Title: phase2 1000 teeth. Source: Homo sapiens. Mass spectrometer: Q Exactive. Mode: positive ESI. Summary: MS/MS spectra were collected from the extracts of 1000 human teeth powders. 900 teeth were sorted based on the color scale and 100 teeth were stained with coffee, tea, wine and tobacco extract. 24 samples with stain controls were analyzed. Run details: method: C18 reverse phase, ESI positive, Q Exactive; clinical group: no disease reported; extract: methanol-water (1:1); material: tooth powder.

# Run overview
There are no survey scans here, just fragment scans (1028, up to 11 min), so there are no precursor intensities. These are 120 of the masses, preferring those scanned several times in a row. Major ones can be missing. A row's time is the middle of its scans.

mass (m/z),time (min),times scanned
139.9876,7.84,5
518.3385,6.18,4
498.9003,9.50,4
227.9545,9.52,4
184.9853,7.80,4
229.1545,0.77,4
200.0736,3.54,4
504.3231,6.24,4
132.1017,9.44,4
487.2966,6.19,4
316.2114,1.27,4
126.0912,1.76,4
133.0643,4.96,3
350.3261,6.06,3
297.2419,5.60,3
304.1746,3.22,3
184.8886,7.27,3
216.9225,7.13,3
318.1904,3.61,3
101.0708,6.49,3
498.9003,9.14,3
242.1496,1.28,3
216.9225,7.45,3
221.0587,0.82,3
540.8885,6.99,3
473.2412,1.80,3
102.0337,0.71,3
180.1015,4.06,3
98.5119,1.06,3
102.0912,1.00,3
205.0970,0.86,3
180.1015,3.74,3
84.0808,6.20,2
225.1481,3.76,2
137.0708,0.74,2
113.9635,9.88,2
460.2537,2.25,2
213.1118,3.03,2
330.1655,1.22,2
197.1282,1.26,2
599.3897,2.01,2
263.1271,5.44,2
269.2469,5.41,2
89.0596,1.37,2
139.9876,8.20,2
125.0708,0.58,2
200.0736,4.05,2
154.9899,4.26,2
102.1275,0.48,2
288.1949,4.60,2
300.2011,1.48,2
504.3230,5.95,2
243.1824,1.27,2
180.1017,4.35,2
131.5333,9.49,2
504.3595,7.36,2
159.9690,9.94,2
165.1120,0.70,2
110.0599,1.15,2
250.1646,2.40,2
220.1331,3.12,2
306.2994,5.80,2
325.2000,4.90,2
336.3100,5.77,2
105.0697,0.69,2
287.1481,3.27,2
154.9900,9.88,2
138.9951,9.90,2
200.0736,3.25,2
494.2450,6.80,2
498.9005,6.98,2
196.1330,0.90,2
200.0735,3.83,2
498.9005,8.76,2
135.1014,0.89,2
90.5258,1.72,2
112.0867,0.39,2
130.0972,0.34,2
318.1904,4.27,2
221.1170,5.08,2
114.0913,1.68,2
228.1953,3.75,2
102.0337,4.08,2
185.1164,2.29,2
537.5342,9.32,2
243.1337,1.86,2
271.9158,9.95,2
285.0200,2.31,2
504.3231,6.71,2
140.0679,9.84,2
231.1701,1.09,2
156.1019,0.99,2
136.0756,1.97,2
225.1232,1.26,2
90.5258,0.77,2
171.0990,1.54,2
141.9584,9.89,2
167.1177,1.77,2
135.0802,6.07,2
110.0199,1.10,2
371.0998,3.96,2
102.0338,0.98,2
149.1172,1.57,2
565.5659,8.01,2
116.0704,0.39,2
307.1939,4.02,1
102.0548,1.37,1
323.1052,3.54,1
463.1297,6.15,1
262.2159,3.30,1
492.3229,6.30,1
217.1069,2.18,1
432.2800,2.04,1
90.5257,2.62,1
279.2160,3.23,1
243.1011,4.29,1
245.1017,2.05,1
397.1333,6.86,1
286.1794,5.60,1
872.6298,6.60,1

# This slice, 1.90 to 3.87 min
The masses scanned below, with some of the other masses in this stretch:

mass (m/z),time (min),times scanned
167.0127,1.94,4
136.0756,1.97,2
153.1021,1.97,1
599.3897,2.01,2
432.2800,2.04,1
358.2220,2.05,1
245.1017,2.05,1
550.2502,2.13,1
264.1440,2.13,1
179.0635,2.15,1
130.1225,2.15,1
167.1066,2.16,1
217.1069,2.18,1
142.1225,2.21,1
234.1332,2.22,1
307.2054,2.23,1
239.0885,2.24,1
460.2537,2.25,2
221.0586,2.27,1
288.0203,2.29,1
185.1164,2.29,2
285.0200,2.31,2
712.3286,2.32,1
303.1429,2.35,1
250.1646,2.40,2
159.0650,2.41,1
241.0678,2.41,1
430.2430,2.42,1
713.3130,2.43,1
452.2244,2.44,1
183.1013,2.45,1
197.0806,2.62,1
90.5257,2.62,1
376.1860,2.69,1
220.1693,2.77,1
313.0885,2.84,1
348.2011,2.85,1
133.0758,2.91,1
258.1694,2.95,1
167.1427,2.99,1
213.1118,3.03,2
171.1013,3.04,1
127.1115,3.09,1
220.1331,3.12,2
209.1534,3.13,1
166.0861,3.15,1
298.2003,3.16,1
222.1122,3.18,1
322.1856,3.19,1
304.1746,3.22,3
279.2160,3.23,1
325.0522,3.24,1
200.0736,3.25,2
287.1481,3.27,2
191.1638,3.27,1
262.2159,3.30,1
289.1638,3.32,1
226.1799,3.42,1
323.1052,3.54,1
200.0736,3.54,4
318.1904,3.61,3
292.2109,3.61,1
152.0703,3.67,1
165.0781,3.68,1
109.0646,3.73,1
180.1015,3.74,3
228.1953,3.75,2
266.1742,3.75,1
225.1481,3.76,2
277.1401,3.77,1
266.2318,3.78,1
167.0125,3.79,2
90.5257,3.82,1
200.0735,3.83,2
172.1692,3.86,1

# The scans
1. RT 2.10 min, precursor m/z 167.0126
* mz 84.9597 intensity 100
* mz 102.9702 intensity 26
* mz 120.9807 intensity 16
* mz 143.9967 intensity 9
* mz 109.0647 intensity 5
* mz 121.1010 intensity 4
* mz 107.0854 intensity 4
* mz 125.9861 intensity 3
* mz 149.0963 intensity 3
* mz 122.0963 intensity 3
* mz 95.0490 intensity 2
Likely inorganic or metal-containing ion. (p = 0.80)

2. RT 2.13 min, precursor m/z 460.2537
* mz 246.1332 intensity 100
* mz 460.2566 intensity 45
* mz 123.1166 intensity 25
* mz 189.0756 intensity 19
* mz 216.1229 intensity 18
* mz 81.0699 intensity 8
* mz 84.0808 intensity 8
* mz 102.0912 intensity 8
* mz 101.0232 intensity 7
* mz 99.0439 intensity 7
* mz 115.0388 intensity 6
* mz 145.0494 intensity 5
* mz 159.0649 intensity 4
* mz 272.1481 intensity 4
C22H38NO9+; most likely C22H37NO9 as [M+H]+. No structure assigned. (p = 0.87).
Ranked candidates for C22H37NO9 [M+H]+: COC(=O)CCC(=O)OC1CC(C)(C)N(CCOC(=O)CCC(=O)OCCO)C(C)(C)C1 (in silico), p=20%; other, p=80%
Annotated peaks: m/z 81.0699 C6H9+; m/z 84.0808 C5H10N+; m/z 99.0439 C5H7O2+; m/z 101.0232 C4H5O3+; m/z 102.0912 C5H12NO+; m/z 115.0388 C5H7O3+; m/z 123.1166 C9H15+; m/z 145.0494 C6H9O4+; m/z 159.0649 C7H11O4+; m/z 189.0756 C8H13O5+; m/z 216.1229 C10H18NO4+; m/z 246.1332 C11H20NO5+; m/z 460.2566 C22H38NO9+ precursor

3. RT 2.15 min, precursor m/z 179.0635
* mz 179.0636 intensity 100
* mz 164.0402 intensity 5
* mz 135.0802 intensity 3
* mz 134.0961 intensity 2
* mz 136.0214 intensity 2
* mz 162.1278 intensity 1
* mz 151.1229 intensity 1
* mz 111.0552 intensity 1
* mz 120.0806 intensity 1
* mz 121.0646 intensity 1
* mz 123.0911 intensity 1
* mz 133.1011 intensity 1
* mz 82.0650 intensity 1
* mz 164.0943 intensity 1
[M+H]+ of C9H10N2S; best candidate, uncertain: N,N-dimethyl-1,3-benzothiazol-2-amine, CN(C)c1nc2ccccc2s1.

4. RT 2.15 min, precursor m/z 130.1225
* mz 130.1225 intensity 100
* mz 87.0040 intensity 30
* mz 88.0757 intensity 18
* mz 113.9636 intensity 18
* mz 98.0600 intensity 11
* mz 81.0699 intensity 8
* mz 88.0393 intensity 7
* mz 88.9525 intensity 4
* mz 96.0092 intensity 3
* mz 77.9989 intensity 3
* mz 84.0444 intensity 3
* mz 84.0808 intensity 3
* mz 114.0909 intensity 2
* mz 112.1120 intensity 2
C7H16NO+; most likely C7H15NO as [M+H]+. No structure assigned.

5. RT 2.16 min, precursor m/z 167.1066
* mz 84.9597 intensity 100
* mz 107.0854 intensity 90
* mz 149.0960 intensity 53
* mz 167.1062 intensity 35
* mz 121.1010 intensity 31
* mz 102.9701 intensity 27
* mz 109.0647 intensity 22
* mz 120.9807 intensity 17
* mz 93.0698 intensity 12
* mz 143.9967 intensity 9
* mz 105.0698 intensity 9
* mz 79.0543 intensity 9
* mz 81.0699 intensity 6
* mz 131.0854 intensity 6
Composition C10H15O2+; not identified further. May be an in-source fragment. (p = 1.00).
Annotated peaks: m/z 79.0543 C6H7+ loss of C4H8O2; m/z 81.0699 C6H9+ loss of C4H6O2; m/z 93.0698 C7H9+ loss of C3H6O2; m/z 105.0698 C8H9+ loss of C2H6O2; m/z 107.0854 C8H11+ loss of C2H4O2; m/z 109.0647 C7H9O+ loss of C3H6O; m/z 121.1010 C9H13+ loss of CH2O2; m/z 131.0854 C10H11+ loss of 2 H2O; m/z 149.0960 C10H13O+ loss of H2O; m/z 167.1062 C10H15O2+ precursor

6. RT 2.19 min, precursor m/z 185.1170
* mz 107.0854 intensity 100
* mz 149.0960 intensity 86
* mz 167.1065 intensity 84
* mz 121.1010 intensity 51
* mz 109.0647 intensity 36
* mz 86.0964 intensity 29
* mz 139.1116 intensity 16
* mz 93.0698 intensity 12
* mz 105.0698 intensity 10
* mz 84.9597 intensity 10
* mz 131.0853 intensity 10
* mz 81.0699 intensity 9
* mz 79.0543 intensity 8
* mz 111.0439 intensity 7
Losses from the precursor: H2O to 167.1065, 2 H2O to 149.0960, CH2O2 to 139.1116, CH2O2 + H2O to 121.1010. By mass alone: 139.1116 C9H15O+, 121.1010 C9H13+, 111.0439 C6H7O2+, 109.0647 C7H9O+, 107.0854 C8H11+, 93.0698 C7H9+, 81.0699 C6H9+, 79.0543 C6H7+. Formula: undetermined. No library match.

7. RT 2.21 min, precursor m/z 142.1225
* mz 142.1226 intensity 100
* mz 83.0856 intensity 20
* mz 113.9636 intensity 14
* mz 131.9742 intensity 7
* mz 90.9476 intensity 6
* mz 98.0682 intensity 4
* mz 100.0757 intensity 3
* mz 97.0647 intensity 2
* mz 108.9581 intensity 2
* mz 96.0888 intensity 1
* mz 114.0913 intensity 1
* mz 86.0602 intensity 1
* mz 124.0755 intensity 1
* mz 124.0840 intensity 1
Composition C8H16NO+; not identified further.

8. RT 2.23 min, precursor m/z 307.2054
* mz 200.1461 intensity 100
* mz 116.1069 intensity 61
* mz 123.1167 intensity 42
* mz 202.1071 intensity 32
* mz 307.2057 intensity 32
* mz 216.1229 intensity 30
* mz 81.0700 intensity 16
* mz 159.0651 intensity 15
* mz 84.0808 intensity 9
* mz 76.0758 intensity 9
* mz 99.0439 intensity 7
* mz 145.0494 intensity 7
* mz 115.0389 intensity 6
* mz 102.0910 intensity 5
By mass alone: 123.1167 C9H15+, 116.1069 C6H14NO+, 99.0439 C5H7O2+, 84.0808 C5H10N+, 81.0700 C6H9+, 76.0758 C3H10NO+. Formula: undetermined. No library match.

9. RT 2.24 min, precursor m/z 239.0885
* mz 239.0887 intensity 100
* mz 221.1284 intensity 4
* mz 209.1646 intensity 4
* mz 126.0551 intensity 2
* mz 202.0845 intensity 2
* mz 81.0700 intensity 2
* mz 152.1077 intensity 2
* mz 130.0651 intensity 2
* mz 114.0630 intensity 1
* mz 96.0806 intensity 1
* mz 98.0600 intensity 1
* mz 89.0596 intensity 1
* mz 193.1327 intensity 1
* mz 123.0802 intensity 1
Composition C10H16NaO5+; not identified further. This ion alone may not settle the call.

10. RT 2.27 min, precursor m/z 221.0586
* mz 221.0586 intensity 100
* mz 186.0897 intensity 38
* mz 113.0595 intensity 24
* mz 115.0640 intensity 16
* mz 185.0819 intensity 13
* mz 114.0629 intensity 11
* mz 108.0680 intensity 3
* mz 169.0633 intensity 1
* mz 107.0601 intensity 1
Ion formula probably C10H10ClN4+.

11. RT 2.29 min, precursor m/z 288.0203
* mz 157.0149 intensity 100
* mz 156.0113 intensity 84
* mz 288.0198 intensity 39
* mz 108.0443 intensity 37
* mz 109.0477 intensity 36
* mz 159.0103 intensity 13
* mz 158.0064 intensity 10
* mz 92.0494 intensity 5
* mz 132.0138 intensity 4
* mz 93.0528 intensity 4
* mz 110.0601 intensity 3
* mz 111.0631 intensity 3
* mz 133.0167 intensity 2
[M+H]+ of C10H10ClN3O3S; best candidate, uncertain: Cc1onc(NS(=O)(=O)c2ccc(N)cc2)c1Cl. (p = 0.65).
Ranked candidates for C10H10ClN3O3S [M+H]+: Cc1onc(NS(=O)(=O)c2ccc(N)cc2)c1Cl, p=65%; other, p=35%
Annotated peaks: m/z 92.0494 C6H6N+ loss of C4H5ClN2O3S; m/z 108.0443 C6H6NO+ loss of C4H5ClN2O2S; m/z 156.0113 C6H6NO2S+ loss of C4H5ClN2O; m/z 159.0103 C6H7O3S+ loss of C4H4ClN3; m/z 288.0198 C10H11ClN3O3S+ precursor

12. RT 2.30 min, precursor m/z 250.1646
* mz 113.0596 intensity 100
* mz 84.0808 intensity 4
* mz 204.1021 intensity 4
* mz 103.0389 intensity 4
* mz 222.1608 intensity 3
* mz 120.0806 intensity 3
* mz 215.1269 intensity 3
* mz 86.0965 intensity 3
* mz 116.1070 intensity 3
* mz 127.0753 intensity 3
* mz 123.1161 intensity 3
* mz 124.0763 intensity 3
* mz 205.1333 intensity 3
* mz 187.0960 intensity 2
C11H24NO5+; most likely C11H20O5 as [M+NH4]+. No structure assigned. (p = 0.79).
Annotated peaks: m/z 113.0596 C6H9O2+

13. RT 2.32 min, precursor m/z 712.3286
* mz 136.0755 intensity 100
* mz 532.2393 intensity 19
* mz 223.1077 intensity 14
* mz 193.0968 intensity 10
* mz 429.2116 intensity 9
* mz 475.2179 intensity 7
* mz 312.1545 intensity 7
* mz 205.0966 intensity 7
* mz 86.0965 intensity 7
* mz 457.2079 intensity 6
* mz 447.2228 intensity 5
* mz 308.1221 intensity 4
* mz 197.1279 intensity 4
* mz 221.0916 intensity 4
C34H46N7O10+; most likely C34H45N7O10 as [M+H]+. No structure assigned. (p = 0.88).
Ranked candidates for C34H45N7O10 [M+H]+: CC(C)CC(NC(=O)C1CCC(=O)N1)C(=O)NC(CO)C(=O)NC(Cc1ccc(O)cc1)C(=O)NCC(=O)NC(Cc1ccc(O)cc1)C(N)=O (in silico), p=11%; CCC(C)C(NC(=O)C1CCC(=O)N1)C(=O)NC(CO)C(=O)NC(Cc1ccc(O)cc1)C(=O)NCC(=O)NC(Cc1ccc(O)cc1)C(N)=O (in silico), p=3%; other, p=86%
Annotated peaks: m/z 86.0965 C5H12N+; m/z 136.0755 C8H10NO+; m/z 193.0968 C10H13N2O2+; m/z 197.1279 C10H17N2O2+; m/z 205.0966 C11H13N2O2+; m/z 223.1077 C11H15N2O3+; m/z 312.1545 C14H22N3O5+; m/z 475.2179 C23H31N4O7+; m/z 532.2393 C25H34N5O8+ loss of C9H12N2O2

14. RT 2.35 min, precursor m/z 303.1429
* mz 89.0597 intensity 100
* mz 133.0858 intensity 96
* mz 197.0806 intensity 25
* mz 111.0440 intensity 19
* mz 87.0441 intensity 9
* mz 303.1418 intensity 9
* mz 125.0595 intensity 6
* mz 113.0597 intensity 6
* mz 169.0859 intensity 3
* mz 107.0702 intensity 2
Ion formula probably C14H23O7+. (p = 0.53).
Annotated peaks: m/z 87.0441 C4H7O2+; m/z 89.0597 C4H9O2+; m/z 111.0440 C6H7O2+ loss of C8H16O5; m/z 113.0597 C6H9O2+ loss of C8H14O5; m/z 125.0595 C7H9O2+ loss of C7H14O5; m/z 133.0858 C6H13O3+ loss of C8H10O4; m/z 197.0806 C10H13O4+ loss of C4H10O3; m/z 303.1418 C14H23O7+ precursor

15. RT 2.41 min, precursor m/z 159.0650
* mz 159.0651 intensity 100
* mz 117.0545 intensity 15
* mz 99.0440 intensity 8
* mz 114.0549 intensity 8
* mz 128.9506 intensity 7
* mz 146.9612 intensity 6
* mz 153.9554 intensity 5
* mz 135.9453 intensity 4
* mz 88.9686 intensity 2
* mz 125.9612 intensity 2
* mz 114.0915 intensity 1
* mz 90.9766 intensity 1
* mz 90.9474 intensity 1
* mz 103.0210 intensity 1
Ion formula probably C7H11O4+. This scan alone may not settle the call.

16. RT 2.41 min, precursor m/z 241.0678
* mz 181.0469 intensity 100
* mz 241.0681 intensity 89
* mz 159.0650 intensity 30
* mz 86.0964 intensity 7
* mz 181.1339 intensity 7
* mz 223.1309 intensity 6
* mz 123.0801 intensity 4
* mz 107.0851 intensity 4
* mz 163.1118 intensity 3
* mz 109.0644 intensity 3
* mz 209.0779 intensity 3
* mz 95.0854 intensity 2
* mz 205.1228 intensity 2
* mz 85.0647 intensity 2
Likely triacetin, CC(=O)OCC(COC(C)=O)OC(C)=O (C9H14O6, [M+Na]+). (p = 0.89). Likely class: Glycerolipids.
Ranked candidates for C9H14O6 [M+Na]+: triacetin, CC(=O)OCC(COC(C)=O)OC(C)=O, p=89%; other, p=11%
Annotated peaks: m/z 159.0650 C7H11O4+ loss of C2H3NaO2; m/z 181.0469 C7H10NaO4+ loss of C2H4O2; m/z 241.0681 C9H14NaO6+ precursor

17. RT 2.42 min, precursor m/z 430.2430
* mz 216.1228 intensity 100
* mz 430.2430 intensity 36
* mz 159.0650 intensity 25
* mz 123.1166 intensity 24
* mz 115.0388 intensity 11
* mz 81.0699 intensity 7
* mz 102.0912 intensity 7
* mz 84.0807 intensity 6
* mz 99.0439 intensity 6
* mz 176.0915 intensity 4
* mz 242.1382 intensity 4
Likely COC(=O)CCC(=O)OCCN1C(C)(C)CC(OC(=O)CCC(=O)OC)CC1(C)C (C21H35NO8, [M+H]+). (p = 0.78). Likely class: Carboxylic acids and derivatives.
Ranked candidates for C21H35NO8 [M+H]+: COC(=O)CCC(=O)OCCN1C(C)(C)CC(OC(=O)CCC(=O)OC)CC1(C)C, p=78%; other, p=22%
Annotated peaks: m/z 81.0699 C6H9+; m/z 84.0807 C5H10N+ tetrahydropyridinium (piperidine type); m/z 99.0439 C5H7O2+; m/z 102.0912 C5H12NO+; m/z 115.0388 C5H7O3+ (piece *C(=O)CCC(=O)OC); m/z 123.1166 C9H15+; m/z 159.0650 C7H11O4+ (piece *CCOC(=O)CCC(=O)OC); m/z 176.0915 C7H14NO4+; m/z 216.1228 C10H18NO4+; m/z 242.1382 C12H20NO4+ loss of C9H16O4; m/z 430.2430 C21H36NO8+ precursor

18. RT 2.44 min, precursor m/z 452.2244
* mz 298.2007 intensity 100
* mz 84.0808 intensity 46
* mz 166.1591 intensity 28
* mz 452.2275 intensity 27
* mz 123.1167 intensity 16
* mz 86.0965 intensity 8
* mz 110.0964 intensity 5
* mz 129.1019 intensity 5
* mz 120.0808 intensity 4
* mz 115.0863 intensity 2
Appears at about the same time as scan 17, and together they fit one molecule, C21H35NO8, as [M+H]+ there and [M+Na]+ here. [M+Na]+ of C21H35NO8; best candidate, uncertain: COC(=O)CCC(=O)OCCN1C(C)(C)CC(OC(=O)CCC(=O)OC)CC1(C)C. (p = 0.51).
Ranked candidates for C21H35NO8 [M+Na]+: COC(=O)CCC(=O)OCCN1C(C)(C)CC(OC(=O)CCC(=O)OC)CC1(C)C, p=51%; other, p=49%
Annotated peaks: m/z 84.0808 C5H10N+; m/z 86.0965 C5H12N+; m/z 110.0964 C7H12N+; m/z 120.0808 C8H10N+; m/z 123.1167 C9H15+; m/z 166.1591 C11H20N+; m/z 298.2007 C16H28NO4+ loss of C5H7NaO4; m/z 452.2275 C21H35NNaO8+ precursor

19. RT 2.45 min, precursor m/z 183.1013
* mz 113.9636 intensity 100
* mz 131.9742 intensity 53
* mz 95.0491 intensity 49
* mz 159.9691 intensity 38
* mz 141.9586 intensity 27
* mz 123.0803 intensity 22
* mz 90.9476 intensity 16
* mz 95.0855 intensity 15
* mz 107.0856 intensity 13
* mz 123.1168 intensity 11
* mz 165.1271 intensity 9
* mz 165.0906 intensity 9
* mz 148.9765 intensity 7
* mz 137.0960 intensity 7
Ion formula probably C10H15O3+. May be an in-source fragment. Some main peaks are unassigned, so the spectrum may be mixed.

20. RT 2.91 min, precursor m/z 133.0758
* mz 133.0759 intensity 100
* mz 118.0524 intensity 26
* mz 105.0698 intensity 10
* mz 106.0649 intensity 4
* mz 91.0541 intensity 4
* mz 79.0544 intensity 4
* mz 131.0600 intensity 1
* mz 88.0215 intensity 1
C8H9N2+; most likely C8H8N2 as [M+H]+. No structure assigned. (p = 1.00).
Annotated peaks: m/z 79.0544 C6H7+ loss of C2H2N2; m/z 91.0541 C7H7+ loss of CH2N2; m/z 106.0649 C7H8N+ loss of HCN; m/z 118.0524 C7H6N2+•; m/z 133.0759 C8H9N2+ precursor

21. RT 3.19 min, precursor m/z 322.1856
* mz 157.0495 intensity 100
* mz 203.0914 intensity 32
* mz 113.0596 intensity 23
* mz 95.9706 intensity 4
Composition C14H28NO7+; not identified further. This ion alone may not settle the call. (p = 0.94).
Annotated peaks: m/z 113.0596 C6H9O2+; m/z 157.0495 C7H9O4+; m/z 203.0914 C9H15O5+ loss of C5H13NO2

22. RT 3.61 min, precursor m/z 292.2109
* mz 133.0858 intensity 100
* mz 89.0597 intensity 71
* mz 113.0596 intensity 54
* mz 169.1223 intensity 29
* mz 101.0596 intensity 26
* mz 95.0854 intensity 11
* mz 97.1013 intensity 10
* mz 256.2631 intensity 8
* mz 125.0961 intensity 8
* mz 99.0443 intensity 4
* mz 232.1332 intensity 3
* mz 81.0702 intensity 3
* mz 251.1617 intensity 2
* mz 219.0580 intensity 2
Ion formula probably C14H30NO5+. (p = 0.66).
Annotated peaks: m/z 89.0597 C4H9O2+; m/z 95.0854 C7H11+; m/z 97.1013 C7H13+ loss of C7H17NO5; m/z 101.0596 C5H9O2+ loss of C9H21NO3; m/z 113.0596 C6H9O2+; m/z 125.0961 C8H13O+; m/z 133.0858 C6H13O3+ loss of C8H17NO2

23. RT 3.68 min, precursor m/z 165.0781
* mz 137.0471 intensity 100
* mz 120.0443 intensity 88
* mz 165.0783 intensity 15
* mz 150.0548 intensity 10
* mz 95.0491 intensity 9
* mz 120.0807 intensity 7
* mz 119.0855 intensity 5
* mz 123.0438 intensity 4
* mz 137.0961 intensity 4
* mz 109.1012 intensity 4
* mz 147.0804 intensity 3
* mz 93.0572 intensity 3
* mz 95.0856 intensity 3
Losses from the precursor: C2H4 to 137.0471. By mass alone: 120.0807 C8H10N+, 95.0491 C6H7O+. Formula: undetermined. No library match.

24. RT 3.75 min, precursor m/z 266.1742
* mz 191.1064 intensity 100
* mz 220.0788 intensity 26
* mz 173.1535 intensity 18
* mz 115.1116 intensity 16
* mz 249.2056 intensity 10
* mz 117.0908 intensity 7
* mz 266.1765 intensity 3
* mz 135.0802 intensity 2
Ion formula probably C15H24NO3+. This scan alone may not settle the call. (p = 0.76).
Annotated peaks: m/z 115.1116 C7H15O+ loss of C8H9NO2; m/z 117.0908 C6H13O2+ loss of C9H11NO; m/z 173.1535 C10H21O2+ loss of C5H3NO; m/z 191.1064 C12H15O2+ loss of C3H9NO; m/z 266.1765 C15H24NO3+ precursor

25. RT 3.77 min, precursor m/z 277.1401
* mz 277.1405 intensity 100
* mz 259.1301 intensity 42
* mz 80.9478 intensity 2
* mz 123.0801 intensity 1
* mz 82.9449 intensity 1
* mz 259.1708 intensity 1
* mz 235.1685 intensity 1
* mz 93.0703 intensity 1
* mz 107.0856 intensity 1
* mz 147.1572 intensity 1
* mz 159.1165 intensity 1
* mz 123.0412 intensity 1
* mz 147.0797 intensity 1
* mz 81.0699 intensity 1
C14H22NaO4+; most likely C14H22O4 as [M+Na]+. No structure assigned. This ion alone may not settle the call. (p = 0.80).
Annotated peaks: m/z 259.1301 C14H20NaO3+ loss of H2O; m/z 277.1405 C14H22NaO4+ precursor

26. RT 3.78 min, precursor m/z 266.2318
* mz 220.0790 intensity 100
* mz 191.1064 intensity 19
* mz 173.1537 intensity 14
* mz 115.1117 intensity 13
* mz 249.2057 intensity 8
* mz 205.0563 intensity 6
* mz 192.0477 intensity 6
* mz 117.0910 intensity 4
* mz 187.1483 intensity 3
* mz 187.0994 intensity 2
C13H32NO4+; most likely C13H28O4 as [M+NH4]+. No structure assigned. Some main peaks are unassigned, so the spectrum may be mixed.

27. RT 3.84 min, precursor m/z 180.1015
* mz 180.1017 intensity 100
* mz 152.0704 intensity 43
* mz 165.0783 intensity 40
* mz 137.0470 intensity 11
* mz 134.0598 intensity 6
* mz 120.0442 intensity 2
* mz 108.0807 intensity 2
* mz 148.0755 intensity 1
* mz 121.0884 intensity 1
[M+H]+ of C10H13NO2; best candidate, uncertain: ethyl 4-(methylamino)benzoate, CCOC(=O)c1ccc(NC)cc1. (p = 0.62). Likely class: Benzene and substituted derivatives.
Ranked candidates for C10H13NO2 [M+H]+: ethyl 4-(methylamino)benzoate, CCOC(=O)c1ccc(NC)cc1, p=62%; methyl 4-(dimethylamino)benzoate, COC(=O)c1ccc(N(C)C)cc1, p=4%; other, p=34%
Annotated peaks: m/z 120.0442 C7H6NO+ loss of C3H8O; m/z 134.0598 C8H8NO+ loss of C2H6O; m/z 137.0470 C7H7NO2+•; m/z 152.0704 C8H10NO2+ loss of C2H4; m/z 165.0783 C9H11NO2+•; m/z 180.1017 C10H14NO2+ precursor

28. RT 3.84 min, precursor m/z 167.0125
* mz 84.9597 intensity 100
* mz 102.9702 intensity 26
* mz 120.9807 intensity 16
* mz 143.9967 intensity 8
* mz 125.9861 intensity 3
Likely inorganic or metal-containing ion. (p = 0.80)

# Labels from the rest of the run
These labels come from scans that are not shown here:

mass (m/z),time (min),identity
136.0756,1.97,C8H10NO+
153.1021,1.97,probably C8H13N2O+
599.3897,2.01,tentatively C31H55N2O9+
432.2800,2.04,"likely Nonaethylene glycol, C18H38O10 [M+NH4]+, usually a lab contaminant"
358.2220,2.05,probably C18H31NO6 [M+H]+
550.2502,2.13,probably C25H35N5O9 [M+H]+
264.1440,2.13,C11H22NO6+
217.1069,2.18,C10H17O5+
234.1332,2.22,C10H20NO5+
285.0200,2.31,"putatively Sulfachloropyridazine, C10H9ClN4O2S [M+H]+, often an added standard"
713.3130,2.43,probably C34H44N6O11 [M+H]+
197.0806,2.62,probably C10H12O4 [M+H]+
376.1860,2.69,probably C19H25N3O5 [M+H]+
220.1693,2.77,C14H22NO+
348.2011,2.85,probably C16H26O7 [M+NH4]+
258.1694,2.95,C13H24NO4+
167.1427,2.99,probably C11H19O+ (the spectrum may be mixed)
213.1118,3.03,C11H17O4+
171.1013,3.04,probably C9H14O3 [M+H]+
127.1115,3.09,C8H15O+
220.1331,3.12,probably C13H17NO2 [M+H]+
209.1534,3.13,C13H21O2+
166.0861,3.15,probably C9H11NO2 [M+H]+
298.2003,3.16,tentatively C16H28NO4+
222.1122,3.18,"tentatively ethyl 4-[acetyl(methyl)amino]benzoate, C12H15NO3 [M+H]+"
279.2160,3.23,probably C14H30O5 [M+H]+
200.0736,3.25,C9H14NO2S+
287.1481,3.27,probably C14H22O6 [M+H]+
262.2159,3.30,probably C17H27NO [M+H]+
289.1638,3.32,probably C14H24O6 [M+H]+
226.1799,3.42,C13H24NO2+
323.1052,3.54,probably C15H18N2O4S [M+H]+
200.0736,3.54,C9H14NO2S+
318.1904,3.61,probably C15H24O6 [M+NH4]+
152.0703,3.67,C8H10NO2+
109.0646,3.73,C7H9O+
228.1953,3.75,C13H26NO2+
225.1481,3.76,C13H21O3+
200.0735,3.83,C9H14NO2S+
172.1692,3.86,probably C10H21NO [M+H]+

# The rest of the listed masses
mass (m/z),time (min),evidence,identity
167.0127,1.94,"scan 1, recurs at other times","probably an inorganic or metal-containing ion (perhaps background, or a peak's tail)"
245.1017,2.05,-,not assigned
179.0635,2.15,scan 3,"tentatively N,N-dimethyl-1,3-benzothiazol-2-amine, C9H10N2S [M+H]+, usually a lab contaminant"
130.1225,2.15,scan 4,probably C7H15NO [M+H]+
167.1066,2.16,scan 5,C10H15O2+
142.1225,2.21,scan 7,probably C8H16NO+
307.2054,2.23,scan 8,not assigned
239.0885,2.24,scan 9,probably C10H16NaO5+
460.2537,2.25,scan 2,probably C22H37NO9 [M+H]+
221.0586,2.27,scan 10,tentatively C10H10ClN4+
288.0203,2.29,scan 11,"tentatively Cc1onc(NS(=O)(=O)c2ccc(N)cc2)c1Cl, C10H10ClN3O3S [M+H]+, often an added standard"
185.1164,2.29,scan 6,not assigned
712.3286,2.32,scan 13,probably C34H45N7O10 [M+H]+
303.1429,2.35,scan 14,tentatively C14H23O7+
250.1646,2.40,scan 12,probably C11H20O5 [M+NH4]+
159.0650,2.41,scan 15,tentatively C7H11O4+
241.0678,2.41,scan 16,"likely triacetin, C9H14O6 [M+Na]+"
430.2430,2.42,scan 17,"likely COC(=O)CCC(=O)OCCN1C(C)(C)CC(OC(=O)CCC(=O)OC)CC1(C)C, C21H35NO8 [M+H]+, usually a lab contaminant"
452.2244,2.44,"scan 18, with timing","probably [M+Na]+ of the molecule that gives 430.2430 (C21H35NO8), usually a lab contaminant"
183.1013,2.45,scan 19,tentatively C10H15O3+ (the spectrum may be mixed)
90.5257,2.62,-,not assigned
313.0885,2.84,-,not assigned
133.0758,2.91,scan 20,probably C8H8N2 [M+H]+
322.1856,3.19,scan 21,probably C14H28NO7+
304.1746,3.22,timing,probably [M+NH4]+ of the molecule that gives 287.1481 (C14H22O6)
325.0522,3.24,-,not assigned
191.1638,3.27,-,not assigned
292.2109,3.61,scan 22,tentatively C14H30NO5+
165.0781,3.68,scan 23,not assigned
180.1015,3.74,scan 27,"tentatively ethyl 4-(methylamino)benzoate, C10H13NO2 [M+H]+"
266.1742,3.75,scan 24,tentatively C15H24NO3+
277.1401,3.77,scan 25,probably C14H22O4 [M+Na]+
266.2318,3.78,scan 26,probably C13H28O4 [M+NH4]+ (the spectrum may be mixed)
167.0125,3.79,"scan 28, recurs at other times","probably an inorganic or metal-containing ion (perhaps background, or a peak's tail)"
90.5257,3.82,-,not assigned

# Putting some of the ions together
- At 2.42 min, 2 masses probably come from one molecule, likely COC(=O)CCC(=O)OCCN1C(C)(C)CC(OC(=O)CCC(=O)OC)CC1(C)C (C21H35NO8), usually a lab contaminant: 430.2430 [M+H]+ and 452.2244 [M+Na]+.
- At 3.27 min, 2 masses probably come from one molecule, C14H22O6: 287.1481 [M+H]+ and 304.1746 [M+NH4]+.